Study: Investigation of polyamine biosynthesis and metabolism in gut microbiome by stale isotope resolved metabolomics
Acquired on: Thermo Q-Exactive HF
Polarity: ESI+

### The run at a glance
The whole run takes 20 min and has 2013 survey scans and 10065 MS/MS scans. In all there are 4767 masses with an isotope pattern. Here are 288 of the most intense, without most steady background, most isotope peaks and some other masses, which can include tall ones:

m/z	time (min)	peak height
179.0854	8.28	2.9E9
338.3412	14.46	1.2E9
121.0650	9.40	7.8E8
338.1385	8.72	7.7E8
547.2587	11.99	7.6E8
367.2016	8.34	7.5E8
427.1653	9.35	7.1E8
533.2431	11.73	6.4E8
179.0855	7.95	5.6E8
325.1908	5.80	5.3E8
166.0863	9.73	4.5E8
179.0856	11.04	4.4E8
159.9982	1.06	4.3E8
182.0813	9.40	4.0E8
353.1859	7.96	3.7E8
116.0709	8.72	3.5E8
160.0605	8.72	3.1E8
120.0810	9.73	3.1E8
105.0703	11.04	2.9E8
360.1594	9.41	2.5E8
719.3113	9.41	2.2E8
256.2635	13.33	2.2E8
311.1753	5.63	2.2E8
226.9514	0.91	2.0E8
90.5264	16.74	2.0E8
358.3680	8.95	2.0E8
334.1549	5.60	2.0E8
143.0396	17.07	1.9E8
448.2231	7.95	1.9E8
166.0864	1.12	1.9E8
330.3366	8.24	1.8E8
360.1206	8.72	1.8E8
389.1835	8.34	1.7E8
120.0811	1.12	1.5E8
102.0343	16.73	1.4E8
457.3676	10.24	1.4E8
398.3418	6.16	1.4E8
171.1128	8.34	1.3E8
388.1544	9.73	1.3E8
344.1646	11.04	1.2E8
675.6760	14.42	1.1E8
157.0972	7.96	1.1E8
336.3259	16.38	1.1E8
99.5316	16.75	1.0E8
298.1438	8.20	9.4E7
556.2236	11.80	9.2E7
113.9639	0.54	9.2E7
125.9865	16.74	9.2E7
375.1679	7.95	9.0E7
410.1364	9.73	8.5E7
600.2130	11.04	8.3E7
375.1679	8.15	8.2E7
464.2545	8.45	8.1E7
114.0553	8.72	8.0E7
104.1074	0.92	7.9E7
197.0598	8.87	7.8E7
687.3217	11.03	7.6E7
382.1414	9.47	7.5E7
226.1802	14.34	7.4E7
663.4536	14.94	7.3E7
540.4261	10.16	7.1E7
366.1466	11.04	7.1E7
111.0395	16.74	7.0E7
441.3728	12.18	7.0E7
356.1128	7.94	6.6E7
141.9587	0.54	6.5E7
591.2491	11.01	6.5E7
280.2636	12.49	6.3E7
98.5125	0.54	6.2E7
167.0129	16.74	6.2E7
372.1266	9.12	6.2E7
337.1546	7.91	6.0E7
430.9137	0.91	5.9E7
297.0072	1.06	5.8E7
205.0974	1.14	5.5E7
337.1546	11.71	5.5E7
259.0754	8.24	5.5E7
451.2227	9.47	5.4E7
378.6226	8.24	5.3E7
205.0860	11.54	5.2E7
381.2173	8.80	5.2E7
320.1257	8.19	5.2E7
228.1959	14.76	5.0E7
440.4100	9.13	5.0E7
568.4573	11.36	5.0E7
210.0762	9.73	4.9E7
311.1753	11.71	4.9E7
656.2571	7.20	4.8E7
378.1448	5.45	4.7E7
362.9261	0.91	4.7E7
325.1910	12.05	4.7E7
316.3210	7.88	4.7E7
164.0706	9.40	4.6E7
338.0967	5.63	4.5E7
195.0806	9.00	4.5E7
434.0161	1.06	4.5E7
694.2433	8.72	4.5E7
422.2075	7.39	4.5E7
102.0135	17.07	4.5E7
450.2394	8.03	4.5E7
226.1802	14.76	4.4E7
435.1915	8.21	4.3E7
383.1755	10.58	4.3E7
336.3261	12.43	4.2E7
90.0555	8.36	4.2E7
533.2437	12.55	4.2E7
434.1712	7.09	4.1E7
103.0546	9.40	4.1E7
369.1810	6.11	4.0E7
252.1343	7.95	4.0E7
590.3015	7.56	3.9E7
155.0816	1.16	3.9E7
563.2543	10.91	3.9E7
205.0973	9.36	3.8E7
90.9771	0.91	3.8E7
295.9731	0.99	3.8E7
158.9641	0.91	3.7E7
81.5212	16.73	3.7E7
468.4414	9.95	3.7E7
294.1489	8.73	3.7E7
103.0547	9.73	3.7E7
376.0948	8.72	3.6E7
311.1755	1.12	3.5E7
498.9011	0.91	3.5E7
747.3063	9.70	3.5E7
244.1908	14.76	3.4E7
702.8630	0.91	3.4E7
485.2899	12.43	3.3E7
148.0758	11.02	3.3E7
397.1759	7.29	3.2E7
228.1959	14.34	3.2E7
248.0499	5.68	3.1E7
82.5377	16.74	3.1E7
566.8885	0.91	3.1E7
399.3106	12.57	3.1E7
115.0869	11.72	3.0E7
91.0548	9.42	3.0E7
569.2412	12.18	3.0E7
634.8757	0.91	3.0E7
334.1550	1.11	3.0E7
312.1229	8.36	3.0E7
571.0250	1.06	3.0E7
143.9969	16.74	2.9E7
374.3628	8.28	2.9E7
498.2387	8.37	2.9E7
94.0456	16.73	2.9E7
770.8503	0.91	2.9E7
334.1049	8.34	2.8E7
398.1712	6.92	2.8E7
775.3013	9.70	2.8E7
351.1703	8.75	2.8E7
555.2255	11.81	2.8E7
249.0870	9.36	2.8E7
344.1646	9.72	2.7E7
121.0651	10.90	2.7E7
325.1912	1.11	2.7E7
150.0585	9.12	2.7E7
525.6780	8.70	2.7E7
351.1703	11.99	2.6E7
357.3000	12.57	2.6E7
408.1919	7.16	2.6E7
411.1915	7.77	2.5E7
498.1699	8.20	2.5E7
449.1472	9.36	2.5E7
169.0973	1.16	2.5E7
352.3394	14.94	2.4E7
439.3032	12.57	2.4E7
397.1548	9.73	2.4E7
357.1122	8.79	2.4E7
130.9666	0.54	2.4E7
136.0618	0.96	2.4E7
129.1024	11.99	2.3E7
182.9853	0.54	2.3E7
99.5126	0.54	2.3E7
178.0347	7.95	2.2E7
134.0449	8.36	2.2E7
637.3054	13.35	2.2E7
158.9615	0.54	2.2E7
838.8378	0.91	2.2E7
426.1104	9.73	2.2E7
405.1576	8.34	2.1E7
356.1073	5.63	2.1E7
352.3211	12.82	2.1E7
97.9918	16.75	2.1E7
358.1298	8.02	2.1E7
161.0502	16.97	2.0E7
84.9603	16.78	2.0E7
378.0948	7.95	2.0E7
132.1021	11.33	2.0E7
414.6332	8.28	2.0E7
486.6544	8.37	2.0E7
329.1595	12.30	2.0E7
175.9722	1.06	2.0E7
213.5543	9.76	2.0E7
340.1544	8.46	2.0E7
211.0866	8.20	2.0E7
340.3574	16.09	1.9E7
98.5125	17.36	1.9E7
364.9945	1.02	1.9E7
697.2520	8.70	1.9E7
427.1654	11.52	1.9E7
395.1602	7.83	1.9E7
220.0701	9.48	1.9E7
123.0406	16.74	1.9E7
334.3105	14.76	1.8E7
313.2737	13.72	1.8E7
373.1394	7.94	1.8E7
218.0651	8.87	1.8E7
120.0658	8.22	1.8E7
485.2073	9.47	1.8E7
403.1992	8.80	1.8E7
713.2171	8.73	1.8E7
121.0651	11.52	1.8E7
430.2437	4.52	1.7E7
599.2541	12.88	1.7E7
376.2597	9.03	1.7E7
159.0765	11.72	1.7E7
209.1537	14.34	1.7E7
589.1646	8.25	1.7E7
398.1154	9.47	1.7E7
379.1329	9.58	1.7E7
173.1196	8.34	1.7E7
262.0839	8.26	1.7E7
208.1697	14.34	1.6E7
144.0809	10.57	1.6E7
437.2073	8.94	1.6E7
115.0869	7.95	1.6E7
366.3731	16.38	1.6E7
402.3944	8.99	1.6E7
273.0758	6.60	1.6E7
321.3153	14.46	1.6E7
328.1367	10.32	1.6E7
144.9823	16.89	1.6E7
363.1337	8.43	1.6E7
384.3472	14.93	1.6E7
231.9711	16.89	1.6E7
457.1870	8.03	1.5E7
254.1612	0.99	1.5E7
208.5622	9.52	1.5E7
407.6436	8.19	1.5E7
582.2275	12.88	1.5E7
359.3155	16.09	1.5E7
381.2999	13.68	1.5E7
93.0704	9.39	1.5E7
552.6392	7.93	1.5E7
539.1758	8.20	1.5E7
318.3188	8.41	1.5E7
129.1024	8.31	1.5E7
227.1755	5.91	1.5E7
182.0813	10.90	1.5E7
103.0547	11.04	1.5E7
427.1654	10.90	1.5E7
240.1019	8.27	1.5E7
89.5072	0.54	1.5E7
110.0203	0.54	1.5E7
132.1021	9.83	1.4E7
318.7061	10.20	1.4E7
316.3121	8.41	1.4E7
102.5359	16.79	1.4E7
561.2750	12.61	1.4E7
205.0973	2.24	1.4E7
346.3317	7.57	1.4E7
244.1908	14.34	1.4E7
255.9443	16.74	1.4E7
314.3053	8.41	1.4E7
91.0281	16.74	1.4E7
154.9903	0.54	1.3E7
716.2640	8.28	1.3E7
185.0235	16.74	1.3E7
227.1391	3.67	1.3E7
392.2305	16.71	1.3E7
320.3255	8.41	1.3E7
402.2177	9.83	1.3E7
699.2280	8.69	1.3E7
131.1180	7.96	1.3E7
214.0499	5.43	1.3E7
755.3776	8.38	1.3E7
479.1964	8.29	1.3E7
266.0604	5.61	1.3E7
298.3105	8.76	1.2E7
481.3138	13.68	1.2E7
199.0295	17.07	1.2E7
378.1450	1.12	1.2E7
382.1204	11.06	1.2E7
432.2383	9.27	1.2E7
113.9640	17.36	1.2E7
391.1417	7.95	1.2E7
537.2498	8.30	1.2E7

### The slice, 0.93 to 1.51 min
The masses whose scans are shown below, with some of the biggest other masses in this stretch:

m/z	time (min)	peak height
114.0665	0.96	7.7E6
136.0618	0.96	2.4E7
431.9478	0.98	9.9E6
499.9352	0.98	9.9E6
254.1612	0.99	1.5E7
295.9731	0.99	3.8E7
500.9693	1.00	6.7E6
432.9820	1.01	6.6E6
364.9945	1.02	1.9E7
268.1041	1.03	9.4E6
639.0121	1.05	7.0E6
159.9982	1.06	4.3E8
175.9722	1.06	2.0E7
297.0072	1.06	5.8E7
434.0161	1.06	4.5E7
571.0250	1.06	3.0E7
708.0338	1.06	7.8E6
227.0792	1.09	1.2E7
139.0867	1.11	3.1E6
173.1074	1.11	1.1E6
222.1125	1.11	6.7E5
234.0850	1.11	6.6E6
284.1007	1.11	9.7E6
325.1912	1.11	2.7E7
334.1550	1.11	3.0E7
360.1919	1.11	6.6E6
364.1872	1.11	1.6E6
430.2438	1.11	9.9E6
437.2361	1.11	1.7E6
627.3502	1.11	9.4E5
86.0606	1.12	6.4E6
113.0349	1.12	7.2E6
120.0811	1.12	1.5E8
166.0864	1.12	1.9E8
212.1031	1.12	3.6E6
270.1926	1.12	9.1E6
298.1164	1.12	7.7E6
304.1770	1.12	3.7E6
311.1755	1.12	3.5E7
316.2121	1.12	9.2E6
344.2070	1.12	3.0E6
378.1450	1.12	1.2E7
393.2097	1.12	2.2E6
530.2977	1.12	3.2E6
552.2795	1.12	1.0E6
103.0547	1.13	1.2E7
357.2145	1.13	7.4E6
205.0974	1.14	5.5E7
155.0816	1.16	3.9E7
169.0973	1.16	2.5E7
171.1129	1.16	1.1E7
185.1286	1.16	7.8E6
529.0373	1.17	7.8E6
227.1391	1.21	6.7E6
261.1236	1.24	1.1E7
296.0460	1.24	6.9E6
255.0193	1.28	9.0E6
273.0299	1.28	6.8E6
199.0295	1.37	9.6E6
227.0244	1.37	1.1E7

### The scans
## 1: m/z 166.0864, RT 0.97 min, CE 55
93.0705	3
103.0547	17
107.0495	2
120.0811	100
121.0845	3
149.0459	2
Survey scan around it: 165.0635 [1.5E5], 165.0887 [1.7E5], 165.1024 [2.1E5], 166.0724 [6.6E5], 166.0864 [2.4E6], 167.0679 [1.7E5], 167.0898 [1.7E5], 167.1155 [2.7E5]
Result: Phenylalanine, C9H11NO2, [M+H]+, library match (level 2). SMILES NC(Cc1ccccc1)C(=O)O

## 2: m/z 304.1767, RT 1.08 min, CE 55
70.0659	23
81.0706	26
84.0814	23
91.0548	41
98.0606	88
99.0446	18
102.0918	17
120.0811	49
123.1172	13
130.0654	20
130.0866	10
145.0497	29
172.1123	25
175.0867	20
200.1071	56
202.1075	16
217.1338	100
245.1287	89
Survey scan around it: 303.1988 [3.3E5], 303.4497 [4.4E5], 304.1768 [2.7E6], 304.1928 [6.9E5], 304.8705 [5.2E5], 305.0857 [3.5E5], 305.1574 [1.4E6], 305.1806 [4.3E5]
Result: [M+H]+ of C15H21N5O2; a weak lead is N=C(N)NCCCC1NC(=O)C(Cc2ccccc2)NC1=O or something close to it.

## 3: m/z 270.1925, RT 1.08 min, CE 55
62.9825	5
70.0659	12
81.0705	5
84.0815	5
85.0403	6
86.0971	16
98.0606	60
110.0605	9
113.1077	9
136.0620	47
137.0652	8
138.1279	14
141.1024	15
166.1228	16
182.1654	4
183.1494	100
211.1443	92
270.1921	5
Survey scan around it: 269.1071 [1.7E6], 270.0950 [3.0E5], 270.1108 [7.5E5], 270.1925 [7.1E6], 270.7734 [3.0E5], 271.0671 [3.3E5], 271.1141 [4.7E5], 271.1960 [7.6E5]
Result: Ion C12H24N5O2+, likely [M+H]+ of C12H23N5O2; structure open.
Structure candidates for C12H23N5O2 [M+H]+, most likely first: cyclo(L-Leu-Arg), CC(C)CC1NC(=O)C(CCCNC(=N)N)NC1=O 44% | CCC(C)C1NC(=O)C(CCCNC(=N)N)NC1=O (in silico) 7% | something else 49%

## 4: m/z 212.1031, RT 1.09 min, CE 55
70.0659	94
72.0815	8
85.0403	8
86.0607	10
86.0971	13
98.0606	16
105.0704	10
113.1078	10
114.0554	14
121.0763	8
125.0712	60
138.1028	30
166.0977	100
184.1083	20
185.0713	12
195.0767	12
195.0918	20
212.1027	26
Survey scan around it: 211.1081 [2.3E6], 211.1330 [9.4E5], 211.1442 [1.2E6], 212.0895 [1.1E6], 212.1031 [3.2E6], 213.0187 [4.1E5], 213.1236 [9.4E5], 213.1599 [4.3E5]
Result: Ion C9H14N3O3+, likely [M+H]+ of C9H13N3O3; structure open.

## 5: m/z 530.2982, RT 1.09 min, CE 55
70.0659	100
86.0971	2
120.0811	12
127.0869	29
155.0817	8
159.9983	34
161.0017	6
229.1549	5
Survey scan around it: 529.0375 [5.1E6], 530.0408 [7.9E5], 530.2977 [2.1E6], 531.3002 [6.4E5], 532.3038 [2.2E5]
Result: Ion C27H40N5O6+, likely [M+H]+ of C27H39N5O6; structure open.
Structure candidates for C27H39N5O6 [M+H]+, most likely first: CC(C)CC(NC(=O)C1CCCN1C(=O)C(Cc1ccccc1)NC(=O)C1CCCN1C(=O)CN)C(=O)O 26% | CCC(C)C(NC(=O)C1CCCN1C(=O)C(Cc1ccccc1)NC(=O)C1CCCN1C(=O)CN)C(=O)O 21% | something else 53%

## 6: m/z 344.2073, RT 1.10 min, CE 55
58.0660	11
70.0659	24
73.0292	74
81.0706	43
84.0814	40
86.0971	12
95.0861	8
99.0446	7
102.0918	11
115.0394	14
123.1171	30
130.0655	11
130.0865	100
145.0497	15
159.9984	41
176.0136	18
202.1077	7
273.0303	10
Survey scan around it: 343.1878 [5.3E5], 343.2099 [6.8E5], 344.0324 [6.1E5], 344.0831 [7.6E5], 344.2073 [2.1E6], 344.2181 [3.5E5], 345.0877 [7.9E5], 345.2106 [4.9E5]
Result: Composition C17H30NO6+; not identified further. This scan alone may not settle the call.

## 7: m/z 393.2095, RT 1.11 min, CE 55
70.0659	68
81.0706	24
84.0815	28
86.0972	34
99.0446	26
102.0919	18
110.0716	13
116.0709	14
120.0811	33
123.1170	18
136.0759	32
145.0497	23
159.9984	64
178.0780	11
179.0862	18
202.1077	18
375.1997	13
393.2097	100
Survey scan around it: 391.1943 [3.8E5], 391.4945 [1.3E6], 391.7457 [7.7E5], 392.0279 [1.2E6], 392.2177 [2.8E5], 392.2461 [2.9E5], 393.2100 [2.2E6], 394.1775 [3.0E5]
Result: Mass differences fit H2O to 375.1997. Small ions: 136.0759 C8H10NO+, 120.0811 C8H10N+, 86.0972 C5H12N+, 84.0815 C5H10N+, 70.0659 C4H8N+.

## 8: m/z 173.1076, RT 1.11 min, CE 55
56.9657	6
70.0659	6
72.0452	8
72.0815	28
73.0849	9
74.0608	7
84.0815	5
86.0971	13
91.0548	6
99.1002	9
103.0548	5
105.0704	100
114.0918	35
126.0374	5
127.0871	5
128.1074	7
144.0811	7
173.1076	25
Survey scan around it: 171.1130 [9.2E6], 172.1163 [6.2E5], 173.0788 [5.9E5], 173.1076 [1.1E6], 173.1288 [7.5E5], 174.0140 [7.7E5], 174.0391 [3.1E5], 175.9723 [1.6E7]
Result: Best ion formula, uncertain: C11H13N2+. The spectrum may be mixed.

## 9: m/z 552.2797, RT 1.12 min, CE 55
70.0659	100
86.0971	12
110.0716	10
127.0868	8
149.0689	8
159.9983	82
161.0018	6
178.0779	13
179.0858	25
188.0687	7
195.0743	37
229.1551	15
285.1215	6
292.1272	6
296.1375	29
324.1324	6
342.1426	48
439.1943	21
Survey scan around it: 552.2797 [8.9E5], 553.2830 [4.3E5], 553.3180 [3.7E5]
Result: Elutes with scan 5, and together they fit one molecule, C27H39N5O6, as [M+H]+ there and [M+Na]+ here. [M+Na]+ of C27H39N5O6; a weak lead is CCC(C)C(NC(=O)C1CCCN1C(=O)C(Cc1ccccc1)NC(=O)C1CCCN1C(=O)CN)C(=O)O or something close to it. Another ion of the same compound would help confirm this.

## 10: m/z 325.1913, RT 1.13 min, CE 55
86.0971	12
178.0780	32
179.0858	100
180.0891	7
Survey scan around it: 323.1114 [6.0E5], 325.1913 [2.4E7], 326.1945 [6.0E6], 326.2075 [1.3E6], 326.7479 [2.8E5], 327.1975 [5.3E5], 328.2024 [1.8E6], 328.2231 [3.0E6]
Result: Composition C20H25N2O2+; not identified further.

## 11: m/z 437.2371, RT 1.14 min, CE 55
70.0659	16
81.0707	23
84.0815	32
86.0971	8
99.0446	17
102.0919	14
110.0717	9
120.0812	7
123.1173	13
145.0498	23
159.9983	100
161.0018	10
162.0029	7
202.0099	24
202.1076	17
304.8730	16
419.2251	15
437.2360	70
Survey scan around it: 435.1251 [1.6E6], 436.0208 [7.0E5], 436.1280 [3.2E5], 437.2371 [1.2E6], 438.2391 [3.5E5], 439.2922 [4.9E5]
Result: Small ions: 123.1173 C9H15+, 102.0919 C5H12NO+, 99.0446 C5H7O2+, 84.0815 C5H10N+, 81.0707 C6H9+. Formula candidates: C19H34N4NaO6+ 0.20.

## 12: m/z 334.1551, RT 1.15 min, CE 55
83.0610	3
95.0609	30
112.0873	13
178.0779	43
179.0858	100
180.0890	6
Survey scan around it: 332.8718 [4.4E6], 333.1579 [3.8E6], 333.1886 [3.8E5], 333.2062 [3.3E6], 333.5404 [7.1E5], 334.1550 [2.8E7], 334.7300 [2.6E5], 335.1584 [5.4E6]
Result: Ion C20H20N3O2+, likely [M+H]+ of C20H19N3O2; structure open.

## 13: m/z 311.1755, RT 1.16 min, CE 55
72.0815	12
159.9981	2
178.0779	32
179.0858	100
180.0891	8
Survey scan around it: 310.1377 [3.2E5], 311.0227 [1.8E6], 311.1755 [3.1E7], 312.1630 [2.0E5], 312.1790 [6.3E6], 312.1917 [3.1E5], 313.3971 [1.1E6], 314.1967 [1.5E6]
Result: [M+H]+ of C19H22N2O2; a weak lead is NCCCCNC(=O)OCC1c2ccccc2-c2ccccc21 or something close to it. Likely class: Fluorenes.
Structure candidates for C19H22N2O2 [M+H]+, most likely first: NCCCCNC(=O)OCC1c2ccccc2-c2ccccc21 46% | something else 54%

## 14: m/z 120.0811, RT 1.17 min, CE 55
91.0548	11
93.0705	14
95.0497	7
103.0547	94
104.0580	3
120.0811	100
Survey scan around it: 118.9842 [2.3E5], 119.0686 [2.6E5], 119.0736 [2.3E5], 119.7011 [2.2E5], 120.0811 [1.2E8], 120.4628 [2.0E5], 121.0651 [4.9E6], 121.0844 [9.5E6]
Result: Comes out with scan 1, which has this ion among its fragments, so it may be a piece formed before the scan. Going by this scan only: Composition C8H10N+; not identified further. May be an in-source fragment.

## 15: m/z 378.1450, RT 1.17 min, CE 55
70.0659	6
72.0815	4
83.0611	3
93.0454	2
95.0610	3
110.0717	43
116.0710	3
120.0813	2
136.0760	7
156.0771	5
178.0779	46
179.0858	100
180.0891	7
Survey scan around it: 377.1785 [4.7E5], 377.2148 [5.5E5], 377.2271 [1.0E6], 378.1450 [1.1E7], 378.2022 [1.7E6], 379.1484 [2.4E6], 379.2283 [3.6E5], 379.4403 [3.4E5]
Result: [M+H]+ of C21H19N3O4; a weak lead is O=C(NC(Cc1cnc[nH]1)C(=O)O)OCC1c2ccccc2-c2ccccc21 or something close to it.
Structure candidates for C21H19N3O4 [M+H]+, most likely first: O=C(NC(Cc1cnc[nH]1)C(=O)O)OCC1c2ccccc2-c2ccccc21 35% | NC(Cc1cnc[nH]1)(C(=O)O)C(=O)OCC1c2ccccc2-c2ccccc21 4% | O=C(NC(Cc1ccn[nH]1)C(=O)O)OCC1c2ccccc2-c2ccccc21 4% | O=C(NC(Cn1cccn1)C(=O)O)OCC1c2ccccc2-c2ccccc21 3% | something else 54%

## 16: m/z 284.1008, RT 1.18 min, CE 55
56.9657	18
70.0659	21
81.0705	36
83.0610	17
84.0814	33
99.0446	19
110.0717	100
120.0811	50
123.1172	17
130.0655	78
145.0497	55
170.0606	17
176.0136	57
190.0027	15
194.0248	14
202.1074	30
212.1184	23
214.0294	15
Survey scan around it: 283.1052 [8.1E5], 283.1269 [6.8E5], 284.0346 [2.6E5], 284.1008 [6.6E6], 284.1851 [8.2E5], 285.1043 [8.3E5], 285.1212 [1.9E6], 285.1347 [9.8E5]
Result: Small ions: 130.0655 C9H8N+, 120.0811 C8H10N+, 110.0717 C5H8N3+, 84.0814 C5H10N+, 81.0705 C6H9+.

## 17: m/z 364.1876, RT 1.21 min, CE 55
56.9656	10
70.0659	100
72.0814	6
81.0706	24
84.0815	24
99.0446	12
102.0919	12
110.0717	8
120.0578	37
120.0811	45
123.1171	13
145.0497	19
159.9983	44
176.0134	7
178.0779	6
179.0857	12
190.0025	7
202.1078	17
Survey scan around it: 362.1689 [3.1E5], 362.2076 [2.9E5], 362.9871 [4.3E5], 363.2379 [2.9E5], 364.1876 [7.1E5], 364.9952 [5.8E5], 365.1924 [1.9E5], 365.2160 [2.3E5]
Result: Small ions: 123.1171 C9H15+, 120.0811 C8H10N+, 84.0815 C5H10N+, 81.0706 C6H9+, 70.0659 C4H8N+.

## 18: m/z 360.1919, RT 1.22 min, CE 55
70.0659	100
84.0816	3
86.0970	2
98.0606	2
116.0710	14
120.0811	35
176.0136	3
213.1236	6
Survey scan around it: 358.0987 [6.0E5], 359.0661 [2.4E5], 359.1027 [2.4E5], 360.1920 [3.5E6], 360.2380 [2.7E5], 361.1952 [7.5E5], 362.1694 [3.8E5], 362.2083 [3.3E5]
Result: Ion C19H26N3O4+, likely [M+H]+ of C19H25N3O4; structure open.
Structure candidates for C19H25N3O4 [M+H]+, most likely first: Phe-Pro-Pro, NC(Cc1ccccc1)C(=O)N1CCCC1C(=O)N1CCCC1C(=O)O 31% | something else 69%

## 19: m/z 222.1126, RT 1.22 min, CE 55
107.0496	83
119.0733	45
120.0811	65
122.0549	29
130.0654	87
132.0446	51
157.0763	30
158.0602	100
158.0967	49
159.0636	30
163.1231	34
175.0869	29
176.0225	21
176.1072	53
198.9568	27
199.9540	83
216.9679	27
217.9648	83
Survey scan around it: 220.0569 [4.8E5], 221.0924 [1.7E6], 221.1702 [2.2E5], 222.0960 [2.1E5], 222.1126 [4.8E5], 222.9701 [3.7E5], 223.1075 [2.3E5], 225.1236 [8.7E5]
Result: Composition C12H16NO3+; not identified further.

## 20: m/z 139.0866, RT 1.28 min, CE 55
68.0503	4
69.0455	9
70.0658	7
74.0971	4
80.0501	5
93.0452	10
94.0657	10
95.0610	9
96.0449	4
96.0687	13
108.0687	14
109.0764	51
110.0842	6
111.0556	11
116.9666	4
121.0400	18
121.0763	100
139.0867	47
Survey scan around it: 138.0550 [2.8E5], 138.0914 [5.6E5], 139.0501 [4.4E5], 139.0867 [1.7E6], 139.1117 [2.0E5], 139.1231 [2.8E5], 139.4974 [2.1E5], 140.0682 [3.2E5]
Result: Ion C7H11N2O+, likely [M+H]+ of C7H10N2O; structure open.
Structure candidates for C7H10N2O [M+H]+, most likely first: 2-(3-methylpyrazin-2-yl)ethanol, Cc1nccnc1CCO 15% | 2-(6-methylpyrazin-2-yl)ethanol, Cc1cncc(CCO)n1 15% | 2-(5-methylpyrazin-2-yl)ethanol, Cc1cnc(CCO)cn1 5% | 3-(2-methyl-1H-imidazol-5-yl)prop-2-en-1-ol, Cc1ncc(C=CCO)[nH]1 3% | something else 62%

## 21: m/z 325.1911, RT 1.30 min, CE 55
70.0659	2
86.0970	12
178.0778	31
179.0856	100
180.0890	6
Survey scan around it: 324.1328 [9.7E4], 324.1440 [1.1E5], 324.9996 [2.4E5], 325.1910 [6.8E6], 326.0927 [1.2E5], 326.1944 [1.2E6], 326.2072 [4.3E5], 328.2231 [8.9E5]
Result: Composition C20H25N2O2+; not identified further.

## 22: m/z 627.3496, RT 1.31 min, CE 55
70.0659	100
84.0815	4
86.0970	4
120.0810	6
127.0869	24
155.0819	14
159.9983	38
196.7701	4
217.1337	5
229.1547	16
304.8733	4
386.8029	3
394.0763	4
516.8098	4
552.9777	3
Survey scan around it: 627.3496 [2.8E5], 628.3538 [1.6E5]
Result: Small ions: 155.0819 C7H11N2O2+, 127.0869 C6H11N2O+, 120.0810 C8H10N+, 70.0659 C4H8N+.

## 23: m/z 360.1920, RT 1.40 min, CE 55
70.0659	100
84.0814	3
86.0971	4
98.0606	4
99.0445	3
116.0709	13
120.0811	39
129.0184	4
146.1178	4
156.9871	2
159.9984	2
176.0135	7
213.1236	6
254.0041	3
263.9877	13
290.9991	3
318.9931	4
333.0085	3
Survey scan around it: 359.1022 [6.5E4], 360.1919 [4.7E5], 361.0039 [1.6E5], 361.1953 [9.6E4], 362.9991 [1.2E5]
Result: Ion C19H26N3O4+, likely [M+H]+ of C19H25N3O4; structure open.
Structure candidates for C19H25N3O4 [M+H]+, most likely first: Phe-Pro-Pro, NC(Cc1ccccc1)C(=O)N1CCCC1C(=O)N1CCCC1C(=O)O 30% | something else 70%

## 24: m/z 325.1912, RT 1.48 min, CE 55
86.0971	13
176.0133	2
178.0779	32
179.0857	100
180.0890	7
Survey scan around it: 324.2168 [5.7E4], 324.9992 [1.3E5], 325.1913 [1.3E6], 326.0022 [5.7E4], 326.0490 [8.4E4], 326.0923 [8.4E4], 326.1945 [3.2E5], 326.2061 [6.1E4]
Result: Composition C20H25N2O2+; not identified further. Likely class: Fluorenes.

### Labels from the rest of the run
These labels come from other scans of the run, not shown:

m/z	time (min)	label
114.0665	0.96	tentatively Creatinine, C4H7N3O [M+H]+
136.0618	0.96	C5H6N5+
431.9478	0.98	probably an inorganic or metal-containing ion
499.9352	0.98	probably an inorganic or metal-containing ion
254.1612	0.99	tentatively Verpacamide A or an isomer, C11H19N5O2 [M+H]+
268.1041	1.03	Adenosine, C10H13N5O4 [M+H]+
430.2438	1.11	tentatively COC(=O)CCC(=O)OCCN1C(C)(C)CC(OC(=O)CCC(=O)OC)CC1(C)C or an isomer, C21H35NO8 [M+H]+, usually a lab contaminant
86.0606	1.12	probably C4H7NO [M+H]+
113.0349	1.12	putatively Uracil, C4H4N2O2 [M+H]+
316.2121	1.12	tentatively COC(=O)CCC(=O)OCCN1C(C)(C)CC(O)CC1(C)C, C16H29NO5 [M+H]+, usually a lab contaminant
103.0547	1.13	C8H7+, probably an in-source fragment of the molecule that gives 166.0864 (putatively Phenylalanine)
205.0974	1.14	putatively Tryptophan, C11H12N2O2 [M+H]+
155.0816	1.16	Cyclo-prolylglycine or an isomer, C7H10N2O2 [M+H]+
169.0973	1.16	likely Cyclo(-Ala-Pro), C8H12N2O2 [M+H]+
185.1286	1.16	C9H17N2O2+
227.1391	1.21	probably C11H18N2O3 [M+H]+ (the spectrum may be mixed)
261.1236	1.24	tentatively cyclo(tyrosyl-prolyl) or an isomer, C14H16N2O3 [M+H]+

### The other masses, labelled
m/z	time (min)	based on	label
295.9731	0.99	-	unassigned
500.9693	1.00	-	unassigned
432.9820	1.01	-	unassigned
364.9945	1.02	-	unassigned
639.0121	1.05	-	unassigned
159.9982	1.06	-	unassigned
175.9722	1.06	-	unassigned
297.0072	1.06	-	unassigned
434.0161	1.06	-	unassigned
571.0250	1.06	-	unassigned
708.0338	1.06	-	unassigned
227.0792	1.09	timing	probably [M+Na]+ of the molecule that gives 205.0974 (putatively Tryptophan)
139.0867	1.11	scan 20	probably C7H10N2O [M+H]+
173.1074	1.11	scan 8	tentatively C11H13N2+ (the spectrum may be mixed)
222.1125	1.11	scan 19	C12H16NO3+
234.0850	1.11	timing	probably [M+Na]+ of the molecule that gives 212.1031 (C9H13N3O3)
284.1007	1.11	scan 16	unassigned
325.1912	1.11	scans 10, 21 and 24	C20H25N2O2+
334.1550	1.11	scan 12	probably C20H19N3O2 [M+H]+
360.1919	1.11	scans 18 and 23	probably C19H25N3O4 [M+H]+
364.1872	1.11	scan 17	unassigned
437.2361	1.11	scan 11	unassigned
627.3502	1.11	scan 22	unassigned
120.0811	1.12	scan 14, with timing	C8H10N+, probably an in-source fragment of the molecule that gives 166.0864 (putatively Phenylalanine)
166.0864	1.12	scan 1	putatively Phenylalanine, C9H11NO2 [M+H]+
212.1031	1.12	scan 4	probably C9H13N3O3 [M+H]+
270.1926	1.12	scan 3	probably C12H23N5O2 [M+H]+
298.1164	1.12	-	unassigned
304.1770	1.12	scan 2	tentatively N=C(N)NCCCC1NC(=O)C(Cc2ccccc2)NC1=O or an isomer, C15H21N5O2 [M+H]+
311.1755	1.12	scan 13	tentatively NCCCCNC(=O)OCC1c2ccccc2-c2ccccc21 or an isomer, C19H22N2O2 [M+H]+
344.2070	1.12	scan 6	probably C17H30NO6+
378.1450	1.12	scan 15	tentatively O=C(NC(Cc1cnc[nH]1)C(=O)O)OCC1c2ccccc2-c2ccccc21 or an isomer, C21H19N3O4 [M+H]+
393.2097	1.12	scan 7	unassigned
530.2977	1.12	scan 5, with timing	probably [M+H]+ of the molecule that gives 552.2795 (C27H39N5O6)
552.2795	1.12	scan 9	tentatively CCC(C)C(NC(=O)C1CCCN1C(=O)C(Cc1ccccc1)NC(=O)C1CCCN1C(=O)CN)C(=O)O or an isomer, C27H39N5O6 [M+Na]+
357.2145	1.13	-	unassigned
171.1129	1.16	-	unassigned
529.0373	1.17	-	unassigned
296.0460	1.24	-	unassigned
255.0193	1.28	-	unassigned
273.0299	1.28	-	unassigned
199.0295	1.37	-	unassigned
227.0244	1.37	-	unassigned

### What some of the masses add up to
- At 1.12 min, 3 masses probably come from one molecule, putatively Phenylalanine (C9H11NO2): 166.0864 [M+H]+, 103.0547 fragment and 120.0811 fragment.
- At 1.12 min, 2 masses probably come from one molecule, tentatively CCC(C)C(NC(=O)C1CCCN1C(=O)C(Cc1ccccc1)NC(=O)C1CCCN1C(=O)CN)C(=O)O or an isomer (C27H39N5O6): 552.2795 [M+Na]+ and 530.2977 [M+H]+.
- At 1.12 min, 2 masses probably come from one molecule, C9H13N3O3: 212.1031 [M+H]+ and 234.0850 [M+Na]+.
- At 1.14 min, 2 masses probably come from one molecule, putatively Tryptophan (C11H12N2O2): 205.0974 [M+H]+ and 227.0792 [M+Na]+.